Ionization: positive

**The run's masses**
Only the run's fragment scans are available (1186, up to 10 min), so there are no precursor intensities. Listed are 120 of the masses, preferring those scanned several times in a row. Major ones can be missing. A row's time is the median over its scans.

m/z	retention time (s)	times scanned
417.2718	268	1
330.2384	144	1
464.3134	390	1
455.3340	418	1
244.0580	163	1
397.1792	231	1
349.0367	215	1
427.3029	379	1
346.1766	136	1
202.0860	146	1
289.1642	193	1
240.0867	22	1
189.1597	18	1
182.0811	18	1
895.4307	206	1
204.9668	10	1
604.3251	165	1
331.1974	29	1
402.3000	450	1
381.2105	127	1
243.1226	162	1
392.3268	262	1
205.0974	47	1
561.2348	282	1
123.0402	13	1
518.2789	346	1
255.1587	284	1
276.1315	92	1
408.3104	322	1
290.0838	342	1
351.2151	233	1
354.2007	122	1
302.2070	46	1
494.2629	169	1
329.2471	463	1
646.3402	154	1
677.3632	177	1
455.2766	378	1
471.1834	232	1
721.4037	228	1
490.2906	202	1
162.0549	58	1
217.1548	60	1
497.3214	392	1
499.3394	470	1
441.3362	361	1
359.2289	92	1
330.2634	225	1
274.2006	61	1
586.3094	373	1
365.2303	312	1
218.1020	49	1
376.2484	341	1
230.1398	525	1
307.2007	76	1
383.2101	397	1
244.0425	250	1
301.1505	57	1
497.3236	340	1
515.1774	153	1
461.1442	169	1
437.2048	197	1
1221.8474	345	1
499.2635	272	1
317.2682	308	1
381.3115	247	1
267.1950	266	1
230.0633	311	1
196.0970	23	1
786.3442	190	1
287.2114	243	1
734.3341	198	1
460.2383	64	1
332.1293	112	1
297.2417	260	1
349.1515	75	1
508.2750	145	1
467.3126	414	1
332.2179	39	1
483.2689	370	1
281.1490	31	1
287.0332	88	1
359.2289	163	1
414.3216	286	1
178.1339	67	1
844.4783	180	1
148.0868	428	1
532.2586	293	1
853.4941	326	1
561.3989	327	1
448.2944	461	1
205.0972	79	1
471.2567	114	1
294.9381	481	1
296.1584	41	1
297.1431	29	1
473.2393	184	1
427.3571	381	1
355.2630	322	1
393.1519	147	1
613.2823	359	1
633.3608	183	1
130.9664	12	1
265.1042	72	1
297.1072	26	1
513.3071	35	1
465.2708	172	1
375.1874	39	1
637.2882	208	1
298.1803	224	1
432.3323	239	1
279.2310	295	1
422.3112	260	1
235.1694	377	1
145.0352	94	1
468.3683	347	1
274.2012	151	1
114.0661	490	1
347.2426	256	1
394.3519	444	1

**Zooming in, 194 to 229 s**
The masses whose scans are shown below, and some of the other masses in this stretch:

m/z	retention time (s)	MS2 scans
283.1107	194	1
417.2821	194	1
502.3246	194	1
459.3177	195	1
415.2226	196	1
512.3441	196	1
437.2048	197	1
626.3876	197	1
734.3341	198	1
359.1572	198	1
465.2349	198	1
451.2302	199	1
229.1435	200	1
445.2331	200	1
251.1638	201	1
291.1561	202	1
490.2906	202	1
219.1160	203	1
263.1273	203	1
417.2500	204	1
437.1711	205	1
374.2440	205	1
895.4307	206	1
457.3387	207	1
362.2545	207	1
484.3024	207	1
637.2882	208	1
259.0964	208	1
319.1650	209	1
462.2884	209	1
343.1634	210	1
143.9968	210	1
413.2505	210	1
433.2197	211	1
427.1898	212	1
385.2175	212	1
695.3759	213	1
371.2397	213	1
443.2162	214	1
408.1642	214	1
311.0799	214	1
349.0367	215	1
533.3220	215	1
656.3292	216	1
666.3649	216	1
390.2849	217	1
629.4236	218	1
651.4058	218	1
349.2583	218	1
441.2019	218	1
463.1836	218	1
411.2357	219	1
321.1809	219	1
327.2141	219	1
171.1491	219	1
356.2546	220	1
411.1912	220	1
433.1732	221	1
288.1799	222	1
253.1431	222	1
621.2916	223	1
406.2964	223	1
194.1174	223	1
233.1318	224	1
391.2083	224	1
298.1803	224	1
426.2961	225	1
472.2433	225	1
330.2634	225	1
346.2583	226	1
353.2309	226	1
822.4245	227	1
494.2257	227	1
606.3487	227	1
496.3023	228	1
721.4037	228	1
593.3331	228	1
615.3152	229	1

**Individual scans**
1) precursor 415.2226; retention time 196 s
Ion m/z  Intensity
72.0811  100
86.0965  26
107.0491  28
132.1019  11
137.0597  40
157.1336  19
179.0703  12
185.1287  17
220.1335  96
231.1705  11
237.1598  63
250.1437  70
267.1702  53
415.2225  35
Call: Likely formula C23H30N2O5 ([M+H]+, ion C23H31N2O5+). Likely class: Phenols.
Structure candidates for C23H30N2O5 [M+H]+, most likely first: COc1cc(CCC(=O)NCCCCNC(=O)CCc2ccc(O)cc2)ccc1O (in silico), p=21%; something else, p=79%
Annotated peaks: 415.2225 precursor; 267.1702 C14H23N2O3+ (C9H8O2 lost); 250.1437 C14H20NO3+ (C9H11NO2 lost); 237.1598 C13H21N2O2+ (C10H10O3 lost); 231.1705 C11H23N2O3+ (C12H8O2 lost); 220.1335 C13H18NO2+ (C10H13NO3 lost); 185.1287 C9H17N2O2+; 179.0703 C10H11O3+; 157.1336 C8H17N2O+; 137.0597 C8H9O2+; 132.1019 C6H14NO2+; 107.0491 C7H7O+; 86.0965 C5H12N+; 72.0811 C4H10N+

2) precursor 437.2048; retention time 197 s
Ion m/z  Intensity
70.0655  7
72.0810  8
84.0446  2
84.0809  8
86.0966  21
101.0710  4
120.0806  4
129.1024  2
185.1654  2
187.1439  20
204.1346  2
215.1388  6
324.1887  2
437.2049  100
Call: Comes out with scan 1, and together they fit one molecule, C23H30N2O5, as [M+H]+ there and [M+Na]+ here. So this ion is probably C23H30N2NaO5+.
Annotated peaks: 437.2049 precursor; 215.1388 C10H19N2O3+; 187.1439 C9H19N2O2+; 185.1654 C10H21N2O+; 129.1024 C6H13N2O+; 120.0806 C8H10N+; 101.0710 C4H9N2O+; 86.0966 C5H12N+; 84.0809 C5H10N+; 84.0446 C4H6NO+; 72.0810 C4H10N+; 70.0655 C4H8N+

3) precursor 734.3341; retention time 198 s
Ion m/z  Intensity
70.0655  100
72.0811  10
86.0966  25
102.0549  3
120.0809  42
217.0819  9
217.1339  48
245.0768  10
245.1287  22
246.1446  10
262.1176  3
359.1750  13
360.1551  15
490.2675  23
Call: Likely formula C33H47N7O12 ([M+H]+, ion C33H48N7O12+). Likely class: Polypeptides.
Annotated peaks: 490.2675 C24H36N5O6+; 360.1551 C18H22N3O5+; 359.1750 C23H23N2O2+; 246.1446 C10H20N3O4+; 245.1287 C14H17N2O2+; 245.0768 C9H13N2O6+; 217.1339 C13H17N2O+; 217.0819 C8H13N2O5+; 120.0809 C8H10N+; 86.0966 C5H12N+; 72.0811 C4H10N+; 70.0655 C4H8N+

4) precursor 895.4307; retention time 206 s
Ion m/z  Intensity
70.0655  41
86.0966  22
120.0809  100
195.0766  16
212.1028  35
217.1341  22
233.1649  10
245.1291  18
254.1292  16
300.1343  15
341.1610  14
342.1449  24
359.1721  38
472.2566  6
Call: Likely formula C42H58N10O12 ([M+H]+, ion C42H59N10O12+).
Annotated peaks: 300.1343 C16H18N3O3+; 254.1292 C15H16N3O+; 245.1291 C14H17N2O2+; 233.1649 C14H21N2O+; 217.1341 C13H17N2O+; 212.1028 C9H14N3O3+; 195.0766 C9H11N2O3+; 120.0809 C8H10N+; 86.0966 C5H12N+; 70.0655 C4H8N+

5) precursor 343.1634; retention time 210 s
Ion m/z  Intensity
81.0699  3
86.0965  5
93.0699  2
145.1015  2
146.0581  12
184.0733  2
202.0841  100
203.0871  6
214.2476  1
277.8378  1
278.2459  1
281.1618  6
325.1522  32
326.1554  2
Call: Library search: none. Ranked ion formulas (unconfirmed): C17H24N2NaO4+ 0.09. Losses from the precursor: H2O to 325.1522.

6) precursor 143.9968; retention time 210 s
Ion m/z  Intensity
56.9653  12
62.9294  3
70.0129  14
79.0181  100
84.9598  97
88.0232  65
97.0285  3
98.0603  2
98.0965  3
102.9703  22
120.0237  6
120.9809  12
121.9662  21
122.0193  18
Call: Reads as inorganic or metal-containing ion. This scan alone may not settle the call.

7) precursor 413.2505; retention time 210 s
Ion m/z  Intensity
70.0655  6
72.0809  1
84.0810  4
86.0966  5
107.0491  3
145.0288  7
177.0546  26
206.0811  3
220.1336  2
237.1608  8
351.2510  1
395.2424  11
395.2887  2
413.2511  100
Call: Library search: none. Formula: undetermined. Low-mass fragments fit 107.0491 C7H7O+, 86.0966 C5H12N+, 84.0810 C5H10N+, 70.0655 C4H8N+. Commonly read as 86.0966 (leucine or isoleucine immonium), 84.0810 (lysine or pipecolate immonium), 70.0655 (proline immonium), though other structures fit.

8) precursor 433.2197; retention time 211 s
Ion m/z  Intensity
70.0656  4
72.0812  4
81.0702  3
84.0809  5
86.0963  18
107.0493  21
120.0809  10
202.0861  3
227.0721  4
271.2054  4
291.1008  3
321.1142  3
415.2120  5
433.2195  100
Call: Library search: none. Formula: undetermined. Low-mass fragments fit 120.0809 C8H10N+, 107.0493 C7H7O+, 86.0963 C5H12N+, 84.0809 C5H10N+, 81.0702 C6H9+, 72.0812 C4H10N+, 70.0656 C4H8N+. Commonly read as 120.0809 (phenylalanine immonium), 86.0963 (leucine or isoleucine immonium), 84.0809 (lysine or pipecolate immonium), though other structures fit.

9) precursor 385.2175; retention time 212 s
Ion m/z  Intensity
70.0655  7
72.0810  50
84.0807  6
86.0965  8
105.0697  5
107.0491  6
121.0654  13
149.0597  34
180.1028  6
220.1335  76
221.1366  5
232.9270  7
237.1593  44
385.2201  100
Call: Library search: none. Ranked ion formulas (unconfirmed): C15H33N2O9+ 0.09. Low-mass fragments fit 121.0654 C8H9O+, 107.0491 C7H7O+, 105.0697 C8H9+, 86.0965 C5H12N+, 84.0807 C5H10N+, 72.0810 C4H10N+, 70.0655 C4H8N+.

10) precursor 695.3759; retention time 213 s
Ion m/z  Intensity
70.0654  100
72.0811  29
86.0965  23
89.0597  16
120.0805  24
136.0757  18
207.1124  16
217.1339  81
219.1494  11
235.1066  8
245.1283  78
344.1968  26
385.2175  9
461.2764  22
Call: Likely formula C36H50N6O8 ([M+H]+, ion C36H51N6O8+). Likely class: Polypeptides.
Structure candidates for C36H50N6O8 [M+H]+, most likely first: CC(NC(=O)C(N)Cc1ccc(O)cc1)C(=O)N1CCCC1C(=O)NC(Cc1ccccc1)C(=O)NC(C(=O)NC(C(=O)O)C(C)C)C(C)C (in silico), p=23%; something else, p=77%
Annotated peaks: 461.2764 C24H37N4O5+; 385.2175 C27H29O2+; 344.1968 C19H26N3O3+; 245.1283 C14H17N2O2+; 219.1494 C13H19N2O+; 217.1339 C13H17N2O+; 207.1124 C11H15N2O2+; 136.0757 C8H10NO+; 120.0805 C8H10N+; 86.0965 C5H12N+; 72.0811 C4H10N+; 70.0654 C4H8N+

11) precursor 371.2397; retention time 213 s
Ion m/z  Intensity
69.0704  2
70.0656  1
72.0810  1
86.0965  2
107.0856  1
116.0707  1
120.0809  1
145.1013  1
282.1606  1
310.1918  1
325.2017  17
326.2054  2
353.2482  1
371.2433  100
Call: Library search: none. Formula: undetermined. Low-mass fragments fit 145.1013 C11H13+, 120.0809 C8H10N+, 116.0707 C5H10NO2+, 107.0856 C8H11+, 86.0965 C5H12N+, 72.0810 C4H10N+, 70.0656 C4H8N+, 69.0704 C5H9+.

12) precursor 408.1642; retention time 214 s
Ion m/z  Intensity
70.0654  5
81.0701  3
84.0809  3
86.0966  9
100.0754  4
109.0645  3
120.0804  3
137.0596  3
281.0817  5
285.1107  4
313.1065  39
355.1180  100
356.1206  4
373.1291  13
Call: Likely formula C20H22O8 ([M+NH4]+, ion C20H26NO8+).
Structure candidates for C20H22O8 [M+NH4]+, most likely first: COc1cc(CCC(=O)O)cc(-c2cc(CCC(=O)O)cc(OC)c2O)c1O, p=19%; something else, p=81%
Annotated peaks: 373.1291 C20H21O7+ (H2O + NH3 lost); 355.1180 C20H19O6+ (2 H2O + NH3 lost); 313.1065 C18H17O5+; 281.0817 C17H13O4+

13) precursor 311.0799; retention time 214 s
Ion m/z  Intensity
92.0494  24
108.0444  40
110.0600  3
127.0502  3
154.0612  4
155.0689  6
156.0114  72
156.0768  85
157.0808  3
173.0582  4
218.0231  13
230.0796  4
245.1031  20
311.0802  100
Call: [M+H]+ of Sulfadimethoxine (C12H14N4O4S); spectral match. COc1cc(NS(=O)(=O)c2ccc(N)cc2)nc(OC)n1 Ambiguous: Sulfadoxine (COc1ncnc(NS(=O)(=O)c2ccc(N)cc2)c1OC) fits too.
Annotated peaks: 311.0802 precursor; 245.1031 C12H13N4O2+ (H2O2S lost); 218.0231 C6H8N3O4S+ (C6H7N lost); 156.0768 C6H10N3O2+ (C6H5NO2S lost); 156.0114 C6H6NO2S+ (C6H9N3O2 lost); 154.0612 C6H8N3O2+ (C6H7NO2S lost); 127.0502 C5H7N2O2+ (C7H8N2O2S lost); 110.0600 C6H8NO+; 108.0444 C6H6NO+; 92.0494 C6H6N+

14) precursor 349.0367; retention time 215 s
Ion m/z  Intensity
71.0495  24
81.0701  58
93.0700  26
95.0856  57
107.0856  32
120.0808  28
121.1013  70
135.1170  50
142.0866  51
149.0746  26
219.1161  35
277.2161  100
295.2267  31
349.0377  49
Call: Appears at about the same time as scan 13, and the two masses fit one molecule, C12H14N4O4S, as [M+H]+ there and [M+K]+ here. So this ion is probably C12H14KN4O4S+.
Annotated peaks: 349.0377 precursor; 142.0866 C7H12NO2+; 121.1013 C9H13+; 120.0808 C8H10N+; 107.0856 C8H11+; 95.0856 C7H11+; 93.0700 C7H9+; 81.0701 C6H9+; 71.0495 C4H7O+

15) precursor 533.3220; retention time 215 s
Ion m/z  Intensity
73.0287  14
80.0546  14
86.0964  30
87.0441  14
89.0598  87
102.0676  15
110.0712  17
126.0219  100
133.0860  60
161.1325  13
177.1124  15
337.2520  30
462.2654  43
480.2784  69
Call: Likely taurohyocholic acid, CC(CCC(=O)NCCS(=O)(=O)O)C1CCC2C3C(O)C(O)C4CC(O)CCC4(C)C3CCC12C or a close isomer (C26H45NO7S, [M+NH4]+).
Structure candidates for C26H45NO7S [M+NH4]+, most likely first: taurohyocholic acid, CC(CCC(=O)NCCS(=O)(=O)O)C1CCC2C3C(O)C(O)C4CC(O)CCC4(C)C3CCC12C, p=11%; CC(CCC(=O)NCCS(=O)(=O)O)C1CCC2C3(O)CCC4CC(O)CCC4(C)C3CC(O)C12C, p=9%; something else, p=80%
Annotated peaks: 480.2784 C26H42NO5S+ (2 H2O + NH3 lost); 161.1325 C12H17+; 126.0219 C2H8NO3S+; 87.0441 C4H7O2+; 86.0964 C5H12N+; 73.0287 C3H5O2+

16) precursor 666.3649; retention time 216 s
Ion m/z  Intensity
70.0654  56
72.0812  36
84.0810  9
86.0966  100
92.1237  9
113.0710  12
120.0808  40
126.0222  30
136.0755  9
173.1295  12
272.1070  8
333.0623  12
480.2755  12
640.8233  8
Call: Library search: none. Formula: undetermined. Low-mass fragments fit 120.0808 C8H10N+, 113.0710 C5H9N2O+, 86.0966 C5H12N+, 84.0810 C5H10N+, 72.0812 C4H10N+, 70.0654 C4H8N+. Commonly read as 120.0808 (phenylalanine immonium), 86.0966 (leucine or isoleucine immonium), 70.0654 (proline immonium), though other structures fit.

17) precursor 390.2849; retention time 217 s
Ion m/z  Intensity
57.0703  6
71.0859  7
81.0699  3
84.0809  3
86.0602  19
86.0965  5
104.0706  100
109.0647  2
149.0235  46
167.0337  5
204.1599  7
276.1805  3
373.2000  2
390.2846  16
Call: Ion formula probably C20H40NO6+. This scan alone may not settle the call.
Annotated peaks: 390.2846 precursor; 204.1599 C10H22NO3+ (C10H18O3 lost); 167.0337 C8H7O4+; 149.0235 C8H5O3+; 71.0859 C5H11+; 57.0703 C4H9+

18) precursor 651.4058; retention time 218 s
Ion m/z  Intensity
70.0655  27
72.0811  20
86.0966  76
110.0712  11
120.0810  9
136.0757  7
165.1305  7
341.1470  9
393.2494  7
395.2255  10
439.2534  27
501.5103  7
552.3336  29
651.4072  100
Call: Likely formula C30H56N6O8 ([M+Na]+, ion C30H56N6NaO8+). Another ion of the same compound would help confirm this.
Annotated peaks: 651.4072 precursor; 136.0757 C8H10NO+; 120.0810 C8H10N+; 110.0712 C5H8N3+; 86.0966 C5H12N+; 72.0811 C4H10N+; 70.0655 C4H8N+

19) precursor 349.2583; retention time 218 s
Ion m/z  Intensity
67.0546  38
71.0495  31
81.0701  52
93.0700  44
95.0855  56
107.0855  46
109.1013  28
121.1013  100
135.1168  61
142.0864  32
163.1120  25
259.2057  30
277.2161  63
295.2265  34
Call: Likely formula C18H36O6 ([M+H]+, ion C18H37O6+). Likely class: Fatty Acyls.
Structure candidates for C18H36O6 [M+H]+, most likely first: 9,10,12,13-Tetrahydroxyoctadecanoic acid, CCCCCC(O)C(O)CC(O)C(O)CCCCCCCC(=O)O, p=19%; O=C(O)CCCCCCCC(O)CCC(O)C(O)CCCCCO (in silico), p=5%; something else, p=76%
Annotated peaks: 295.2265 C18H31O3+ (3 H2O lost); 277.2161 C18H29O2+; 259.2057 C18H27O+; 163.1120 C11H15O+; 135.1168 C10H15+; 121.1013 C9H13+; 109.1013 C8H13+; 107.0855 C8H11+; 95.0855 C7H11+; 93.0700 C7H9+; 81.0701 C6H9+; 71.0495 C4H7O+; 67.0546 C5H7+

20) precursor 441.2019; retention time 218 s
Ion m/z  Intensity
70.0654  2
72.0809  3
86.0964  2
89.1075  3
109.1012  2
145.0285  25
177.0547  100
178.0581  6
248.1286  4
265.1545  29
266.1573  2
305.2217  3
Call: Tentative: Diferuloyl putrescine (C24H28N2O6, [M+H]+), COc1cc(C=CC(=O)NCCCCNC(=O)C=Cc2ccc(O)c(OC)c2)ccc1O, or a close isomer. (Benzenoids / Phenols).
Annotated peaks: 265.1545 C14H21N2O3+ (C10H8O3 lost); 248.1286 C14H18NO3+ (C10H11NO3 lost); 177.0547 C10H9O3+; 145.0285 C9H5O2+

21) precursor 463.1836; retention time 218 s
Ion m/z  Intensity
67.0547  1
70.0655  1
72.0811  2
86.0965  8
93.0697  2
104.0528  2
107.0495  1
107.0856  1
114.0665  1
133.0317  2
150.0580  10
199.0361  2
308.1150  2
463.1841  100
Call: Comes out with scan 20, and together they fit one molecule, C24H28N2O6, as [M+H]+ there and [M+Na]+ here. The ion is then C24H28N2NaO6+.
Annotated peaks: 463.1841 precursor; 308.1150 C18H16N2O3+•; 199.0361 C10H8NaO3+; 107.0856 C8H11+; 107.0495 C7H7O+; 93.0697 C7H9+; 86.0965 C5H12N+; 72.0811 C4H10N+; 70.0655 C4H8N+; 67.0547 C5H7+

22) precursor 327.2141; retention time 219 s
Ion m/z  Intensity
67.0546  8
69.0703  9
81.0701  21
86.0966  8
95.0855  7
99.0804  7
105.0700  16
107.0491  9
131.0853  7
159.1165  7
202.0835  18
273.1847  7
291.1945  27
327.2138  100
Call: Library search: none. Formula: undetermined. Losses from the precursor: 2 H2O to 291.1945. Low-mass fragments fit 159.1165 C12H15+, 131.0853 C10H11+, 107.0491 C7H7O+, 105.0700 C8H9+, 99.0804 C6H11O+, 95.0855 C7H11+, 86.0966 C5H12N+, 81.0701 C6H9+, 69.0703 C5H9+, 67.0546 C5H7+. Commonly read as 86.0966 (leucine or isoleucine immonium), though other structures fit.

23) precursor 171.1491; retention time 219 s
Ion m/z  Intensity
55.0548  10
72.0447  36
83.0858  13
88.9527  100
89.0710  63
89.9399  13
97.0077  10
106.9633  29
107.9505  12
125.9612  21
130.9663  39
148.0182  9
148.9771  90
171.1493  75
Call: Likely formula C9H18N2O ([M+H]+, ion C9H19N2O+). Some main peaks are unassigned, so the spectrum may be mixed.

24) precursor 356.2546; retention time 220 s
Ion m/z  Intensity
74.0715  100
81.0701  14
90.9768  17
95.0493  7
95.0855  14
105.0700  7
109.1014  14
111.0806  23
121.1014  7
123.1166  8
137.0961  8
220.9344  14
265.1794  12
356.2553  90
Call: Likely formula C18H33N3O4 ([M+H]+, ion C18H34N3O4+). This scan alone may not settle the call.
Annotated peaks: 356.2553 precursor; 265.1794 C16H25O3+ (C2H9N3O lost); 137.0961 C9H13O+; 123.1166 C9H15+; 121.1014 C9H13+; 111.0806 C7H11O+; 109.1014 C8H13+; 105.0700 C8H9+; 95.0855 C7H11+; 95.0493 C6H7O+; 81.0701 C6H9+

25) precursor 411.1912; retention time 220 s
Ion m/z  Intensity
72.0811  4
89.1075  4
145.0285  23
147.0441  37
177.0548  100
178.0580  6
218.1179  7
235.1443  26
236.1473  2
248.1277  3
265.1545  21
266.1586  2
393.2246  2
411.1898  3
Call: Likely COc1cc(C=CC(=O)NCCCCNC(=O)C=Cc2ccc(O)cc2)ccc1O (C23H26N2O5, [M+H]+). Likely class: Cinnamic acids and derivatives.
Structure candidates for C23H26N2O5 [M+H]+, most likely first: COc1cc(C=CC(=O)NCCCCNC(=O)C=Cc2ccc(O)cc2)ccc1O, p=72%; Coumaroyl feruloylputrescine, COc1cc(C=CC(=O)N(CCCCN)C(=O)C=Cc2ccc(O)cc2)ccc1O, p=4%; something else, p=24%
Annotated peaks: 411.1898 precursor; 265.1545 C14H21N2O3+ (C9H6O2 lost); 235.1443 C13H19N2O2+ (piece *NCCCCNC(=O)C=Cc1ccc(O)cc1); 218.1179 C13H16NO2+ (piece *CCCCNC(=O)C=Cc1ccc(O)cc1); 177.0548 C10H9O3+ feruloyl acylium; 147.0441 C9H7O2+ coumaroyl acylium; 145.0285 C9H5O2+; 72.0811 C4H10N+

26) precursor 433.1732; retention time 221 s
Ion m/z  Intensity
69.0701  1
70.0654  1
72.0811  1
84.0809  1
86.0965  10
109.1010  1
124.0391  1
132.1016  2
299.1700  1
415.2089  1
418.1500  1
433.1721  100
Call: Elutes with scan 25, and together they fit one molecule, C23H26N2O5, as [M+H]+ there and [M+Na]+ here. [M+Na]+ of C23H26N2O5; best candidate, uncertain: COc1cc(C=CC(=O)NCCCCNC(=O)C=Cc2ccc(O)cc2)ccc1O. Likely class: Cinnamic acids and derivatives. Another ion of the same compound would help confirm this.
Annotated peaks: 433.1721 precursor; 132.1016 C6H14NO2+; 124.0391 C6H6NO2+; 109.1010 C8H13+; 86.0965 C5H12N+; 84.0809 C5H10N+; 72.0811 C4H10N+; 70.0654 C4H8N+; 69.0701 C5H9+

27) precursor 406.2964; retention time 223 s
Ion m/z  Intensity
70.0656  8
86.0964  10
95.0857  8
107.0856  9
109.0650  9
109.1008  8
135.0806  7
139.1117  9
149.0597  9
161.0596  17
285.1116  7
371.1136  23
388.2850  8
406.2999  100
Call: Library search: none. Formula: undetermined. Low-mass fragments fit 139.1117 C9H15O+, 135.0806 C9H11O+, 109.1008 C8H13+, 109.0650 C7H9O+, 107.0856 C8H11+, 95.0857 C7H11+, 86.0964 C5H12N+, 70.0656 C4H8N+. Commonly read as 86.0964 (leucine or isoleucine immonium), 70.0656 (proline immonium), though other structures fit.

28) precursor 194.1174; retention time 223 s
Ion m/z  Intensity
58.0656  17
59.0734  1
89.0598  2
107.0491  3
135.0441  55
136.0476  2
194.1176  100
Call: [M]+ of C11H16NO2; best candidate, uncertain: (4-carboxyphenyl)methyl-trimethylazanium, C[N+](C)(C)Cc1ccc(C(=O)O)cc1.
Structure candidates for C11H16NO2 [M]+, most likely first: (4-carboxyphenyl)methyl-trimethylazanium, C[N+](C)(C)Cc1ccc(C(=O)O)cc1, p=58%; (3-carboxyphenyl)methyl-trimethylazanium, C[N+](C)(C)Cc1cccc(C(=O)O)c1, p=6%; something else, p=36%
Annotated peaks: 194.1176 precursor; 135.0441 C8H7O2+ (C3H9N lost); 107.0491 C7H7O+ (C4H9NO lost); 58.0656 C3H8N+ (C8H8O2 lost)

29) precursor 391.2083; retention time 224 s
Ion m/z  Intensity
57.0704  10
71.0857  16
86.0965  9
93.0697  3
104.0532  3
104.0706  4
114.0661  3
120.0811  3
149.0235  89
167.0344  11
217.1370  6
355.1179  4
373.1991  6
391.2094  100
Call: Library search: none. Formula: undetermined. Low-mass fragments fit 86.0965 C5H12N+, 71.0857 C5H11+, 57.0704 C4H9+.

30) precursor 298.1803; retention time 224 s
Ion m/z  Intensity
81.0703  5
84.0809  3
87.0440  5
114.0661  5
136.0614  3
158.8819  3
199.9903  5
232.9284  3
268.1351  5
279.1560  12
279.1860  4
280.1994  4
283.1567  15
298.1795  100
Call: Ion formula probably C19H24NO2+.

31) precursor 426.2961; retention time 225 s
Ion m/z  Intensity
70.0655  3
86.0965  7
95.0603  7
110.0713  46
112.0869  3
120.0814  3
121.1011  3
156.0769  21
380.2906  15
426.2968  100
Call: Likely formula C22H39N3O5 ([M+H]+, ion C22H40N3O5+).
Structure candidates for C22H39N3O5 [M+H]+, most likely first: O=C(CCCCCCCCC(O)CCCCCCO)NC(Cc1cnc[nH]1)C(=O)O (in silico), p=11%; O=C(CC(O)CCCCCCCCCCCCCO)NC(Cc1c[nH]cn1)C(=O)O (in silico), p=6%; something else, p=83%
Annotated peaks: 426.2968 precursor; 380.2906 C21H38N3O3+ (CH2O2 lost); 156.0769 C6H10N3O2+; 121.1011 C9H13+; 120.0814 C8H10N+; 112.0869 C5H10N3+; 110.0713 C5H8N3+; 95.0603 C5H7N2+; 86.0965 C5H12N+; 70.0655 C4H8N+

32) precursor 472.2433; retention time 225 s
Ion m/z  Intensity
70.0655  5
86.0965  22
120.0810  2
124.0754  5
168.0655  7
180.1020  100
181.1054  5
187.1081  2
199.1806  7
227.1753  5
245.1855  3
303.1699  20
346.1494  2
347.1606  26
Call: Ion formula probably C25H34N3O6+. Another ion of the same compound would help confirm this.
Annotated peaks: 347.1606 C18H23N2O5+ (C7H11NO lost); 303.1699 C17H23N2O3+ (C8H11NO3 lost); 227.1753 C12H23N2O2+; 199.1806 C11H23N2O+; 180.1020 C10H14NO2+; 168.0655 C8H10NO3+; 124.0754 C7H10NO+; 86.0965 C5H12N+; 70.0655 C4H8N+

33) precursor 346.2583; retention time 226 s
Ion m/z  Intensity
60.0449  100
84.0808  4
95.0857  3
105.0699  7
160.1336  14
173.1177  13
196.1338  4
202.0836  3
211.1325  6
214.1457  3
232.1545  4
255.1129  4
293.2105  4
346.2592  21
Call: Ion formula probably C18H36NO5+. This scan alone may not settle the call.
Annotated peaks: 346.2592 precursor; 173.1177 C9H17O3+ (C9H19NO2 lost); 160.1336 C8H18NO2+ (C10H18O3 lost); 105.0699 C8H9+; 60.0449 C2H6NO+

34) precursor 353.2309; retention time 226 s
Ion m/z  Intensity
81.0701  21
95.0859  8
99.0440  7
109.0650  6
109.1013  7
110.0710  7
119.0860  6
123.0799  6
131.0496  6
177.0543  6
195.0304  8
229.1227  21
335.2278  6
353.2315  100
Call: The ion is C20H33O5+. This scan alone may not settle the call.

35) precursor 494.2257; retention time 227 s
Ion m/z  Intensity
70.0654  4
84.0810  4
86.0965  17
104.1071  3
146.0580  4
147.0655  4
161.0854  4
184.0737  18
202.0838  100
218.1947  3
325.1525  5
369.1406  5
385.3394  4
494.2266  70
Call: The ion is C25H33N3NaO6+. Another ion of the same compound would help confirm this.
Annotated peaks: 494.2266 precursor; 369.1406 C18H22N2NaO5+ (C7H11NO lost); 325.1525 C17H22N2NaO3+ (C8H11NO3 lost); 202.0838 C10H13NNaO2+; 146.0580 C7H9NNaO+; 86.0965 C5H12N+; 84.0810 C5H10N+

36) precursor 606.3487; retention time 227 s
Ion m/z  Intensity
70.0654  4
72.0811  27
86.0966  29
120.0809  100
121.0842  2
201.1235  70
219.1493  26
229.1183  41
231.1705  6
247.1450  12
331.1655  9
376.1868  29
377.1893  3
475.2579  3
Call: Likely formula C30H47N5O8 ([M+H]+, ion C30H48N5O8+). Likely class: Carboxylic acids and derivatives.
Annotated peaks: 376.1868 C19H26N3O5+; 331.1655 C18H23N2O4+; 247.1450 C14H19N2O2+; 231.1705 C11H23N2O3+; 229.1183 C10H17N2O4+; 219.1493 C13H19N2O+; 201.1235 C9H17N2O3+; 120.0809 C8H10N+; 86.0966 C5H12N+; 72.0811 C4H10N+

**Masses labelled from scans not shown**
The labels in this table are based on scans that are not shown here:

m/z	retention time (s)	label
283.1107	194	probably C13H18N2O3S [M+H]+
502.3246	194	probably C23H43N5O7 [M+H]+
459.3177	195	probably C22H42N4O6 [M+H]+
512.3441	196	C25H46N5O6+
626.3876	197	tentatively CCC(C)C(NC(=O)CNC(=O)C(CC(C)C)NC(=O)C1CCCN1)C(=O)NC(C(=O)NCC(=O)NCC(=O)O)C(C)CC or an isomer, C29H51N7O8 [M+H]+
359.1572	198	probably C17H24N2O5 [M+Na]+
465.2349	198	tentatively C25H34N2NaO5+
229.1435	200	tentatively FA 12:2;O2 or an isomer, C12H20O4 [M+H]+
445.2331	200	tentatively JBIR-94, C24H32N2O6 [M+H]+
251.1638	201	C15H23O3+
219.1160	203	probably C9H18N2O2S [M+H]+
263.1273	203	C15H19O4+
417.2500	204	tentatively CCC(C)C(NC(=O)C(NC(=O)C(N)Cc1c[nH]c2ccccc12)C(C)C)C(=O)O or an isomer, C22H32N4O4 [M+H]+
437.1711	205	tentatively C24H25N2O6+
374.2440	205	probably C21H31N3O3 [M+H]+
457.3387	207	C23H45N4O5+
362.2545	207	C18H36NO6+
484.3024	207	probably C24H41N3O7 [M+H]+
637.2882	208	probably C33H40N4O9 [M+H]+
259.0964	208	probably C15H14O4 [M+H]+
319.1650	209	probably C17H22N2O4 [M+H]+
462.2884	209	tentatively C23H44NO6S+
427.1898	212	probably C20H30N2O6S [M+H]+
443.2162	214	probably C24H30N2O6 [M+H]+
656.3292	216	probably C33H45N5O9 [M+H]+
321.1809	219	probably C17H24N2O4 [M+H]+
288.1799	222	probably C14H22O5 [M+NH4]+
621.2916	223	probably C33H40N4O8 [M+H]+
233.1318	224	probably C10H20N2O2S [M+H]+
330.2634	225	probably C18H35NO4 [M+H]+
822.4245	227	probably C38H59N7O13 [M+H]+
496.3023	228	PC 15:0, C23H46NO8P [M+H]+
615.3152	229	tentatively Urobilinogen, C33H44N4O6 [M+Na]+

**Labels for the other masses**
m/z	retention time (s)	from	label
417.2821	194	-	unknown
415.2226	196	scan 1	probably C23H30N2O5 [M+H]+
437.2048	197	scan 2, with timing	probably [M+Na]+ of the molecule that gives 415.2226 (C23H30N2O5)
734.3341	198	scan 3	probably C33H47N7O12 [M+H]+
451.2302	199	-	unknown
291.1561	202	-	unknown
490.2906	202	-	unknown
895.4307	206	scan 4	probably C42H58N10O12 [M+H]+
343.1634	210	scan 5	unknown
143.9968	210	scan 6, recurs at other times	probably an inorganic or metal-containing ion (perhaps background, or a peak's tail)
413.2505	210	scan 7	unknown
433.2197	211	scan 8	unknown
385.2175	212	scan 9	unknown
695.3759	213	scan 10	probably C36H50N6O8 [M+H]+
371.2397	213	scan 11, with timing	probably [M+Na]+ of the molecule that gives 349.2583 (C18H36O6)
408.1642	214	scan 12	probably C20H22O8 [M+NH4]+
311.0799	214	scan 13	putatively Sulfadimethoxine or an isomer, C12H14N4O4S [M+H]+, often an added standard
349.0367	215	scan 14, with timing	probably [M+K]+ of the molecule that gives 311.0799 (putatively Sulfadimethoxine or an isomer), often an added standard
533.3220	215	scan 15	likely taurohyocholic acid or an isomer, C26H45NO7S [M+NH4]+
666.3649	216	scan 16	unknown
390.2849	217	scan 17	tentatively C20H40NO6+
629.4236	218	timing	probably [M+H]+ of the molecule that gives 651.4058 (C30H56N6O8)
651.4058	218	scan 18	probably C30H56N6O8 [M+Na]+
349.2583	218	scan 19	probably C18H36O6 [M+H]+
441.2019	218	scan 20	tentatively Diferuloyl putrescine or an isomer, C24H28N2O6 [M+H]+
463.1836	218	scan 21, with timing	probably [M+Na]+ of the molecule that gives 441.2019 (tentatively Diferuloyl putrescine or an isomer)
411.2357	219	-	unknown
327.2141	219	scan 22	unknown
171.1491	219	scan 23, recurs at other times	probably C9H18N2O [M+H]+ (the spectrum may be mixed) (perhaps background, or a peak's tail)
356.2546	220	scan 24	probably C18H33N3O4 [M+H]+
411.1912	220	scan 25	likely COc1cc(C=CC(=O)NCCCCNC(=O)C=Cc2ccc(O)cc2)ccc1O, C23H26N2O5 [M+H]+
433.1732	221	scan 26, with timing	probably [M+Na]+ of the molecule that gives 411.1912 (C23H26N2O5)
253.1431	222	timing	probably [M+H-H2O]+ of the molecule that gives 288.1799 (C14H22O5)
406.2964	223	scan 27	unknown
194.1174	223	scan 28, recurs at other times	tentatively (4-carboxyphenyl)methyl-trimethylazanium, C11H16NO2 [M]+, usually a lab contaminant (perhaps background, or a peak's tail)
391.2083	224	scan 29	unknown
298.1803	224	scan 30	tentatively C19H24NO2+
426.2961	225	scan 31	probably C22H39N3O5 [M+H]+
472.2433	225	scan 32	tentatively C25H34N3O6+
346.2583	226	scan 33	tentatively C18H36NO5+
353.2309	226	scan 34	probably C20H33O5+
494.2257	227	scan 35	probably C25H33N3NaO6+
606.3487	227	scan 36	probably C30H47N5O8 [M+H]+
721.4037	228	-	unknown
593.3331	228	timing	probably [M+H]+ of the molecule that gives 615.3152 (tentatively Urobilinogen)

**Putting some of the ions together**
- At 196 s, 2 masses probably come from one molecule, C23H30N2O5: 415.2226 [M+H]+ and 437.2048 [M+Na]+.
- At 214 s, 2 masses probably come from one molecule, putatively Sulfadimethoxine or an isomer (C12H14N4O4S), often an added standard: 311.0799 [M+H]+ and 349.0367 [M+K]+.
- At 218 s, 2 masses probably come from one molecule, C30H56N6O8: 651.4058 [M+Na]+ and 629.4236 [M+H]+.
- At 218 s, 2 masses probably come from one molecule, C18H36O6: 349.2583 [M+H]+ and 371.2397 [M+Na]+.
- At 218 s, 2 masses probably come from one molecule, tentatively Diferuloyl putrescine or an isomer (C24H28N2O6): 441.2019 [M+H]+ and 463.1836 [M+Na]+.
- At 220 s, 2 masses probably come from one molecule, likely COc1cc(C=CC(=O)NCCCCNC(=O)C=Cc2ccc(O)cc2)ccc1O (C23H26N2O5): 411.1912 [M+H]+ and 433.1732 [M+Na]+.
- At 222 s, 2 masses probably come from one molecule, C14H22O5: 288.1799 [M+NH4]+ and 253.1431 [M+H-H2O]+.
- At 229 s, 2 masses probably come from one molecule, tentatively Urobilinogen (C33H44N4O6): 615.3152 [M+Na]+ and 593.3331 [M+H]+.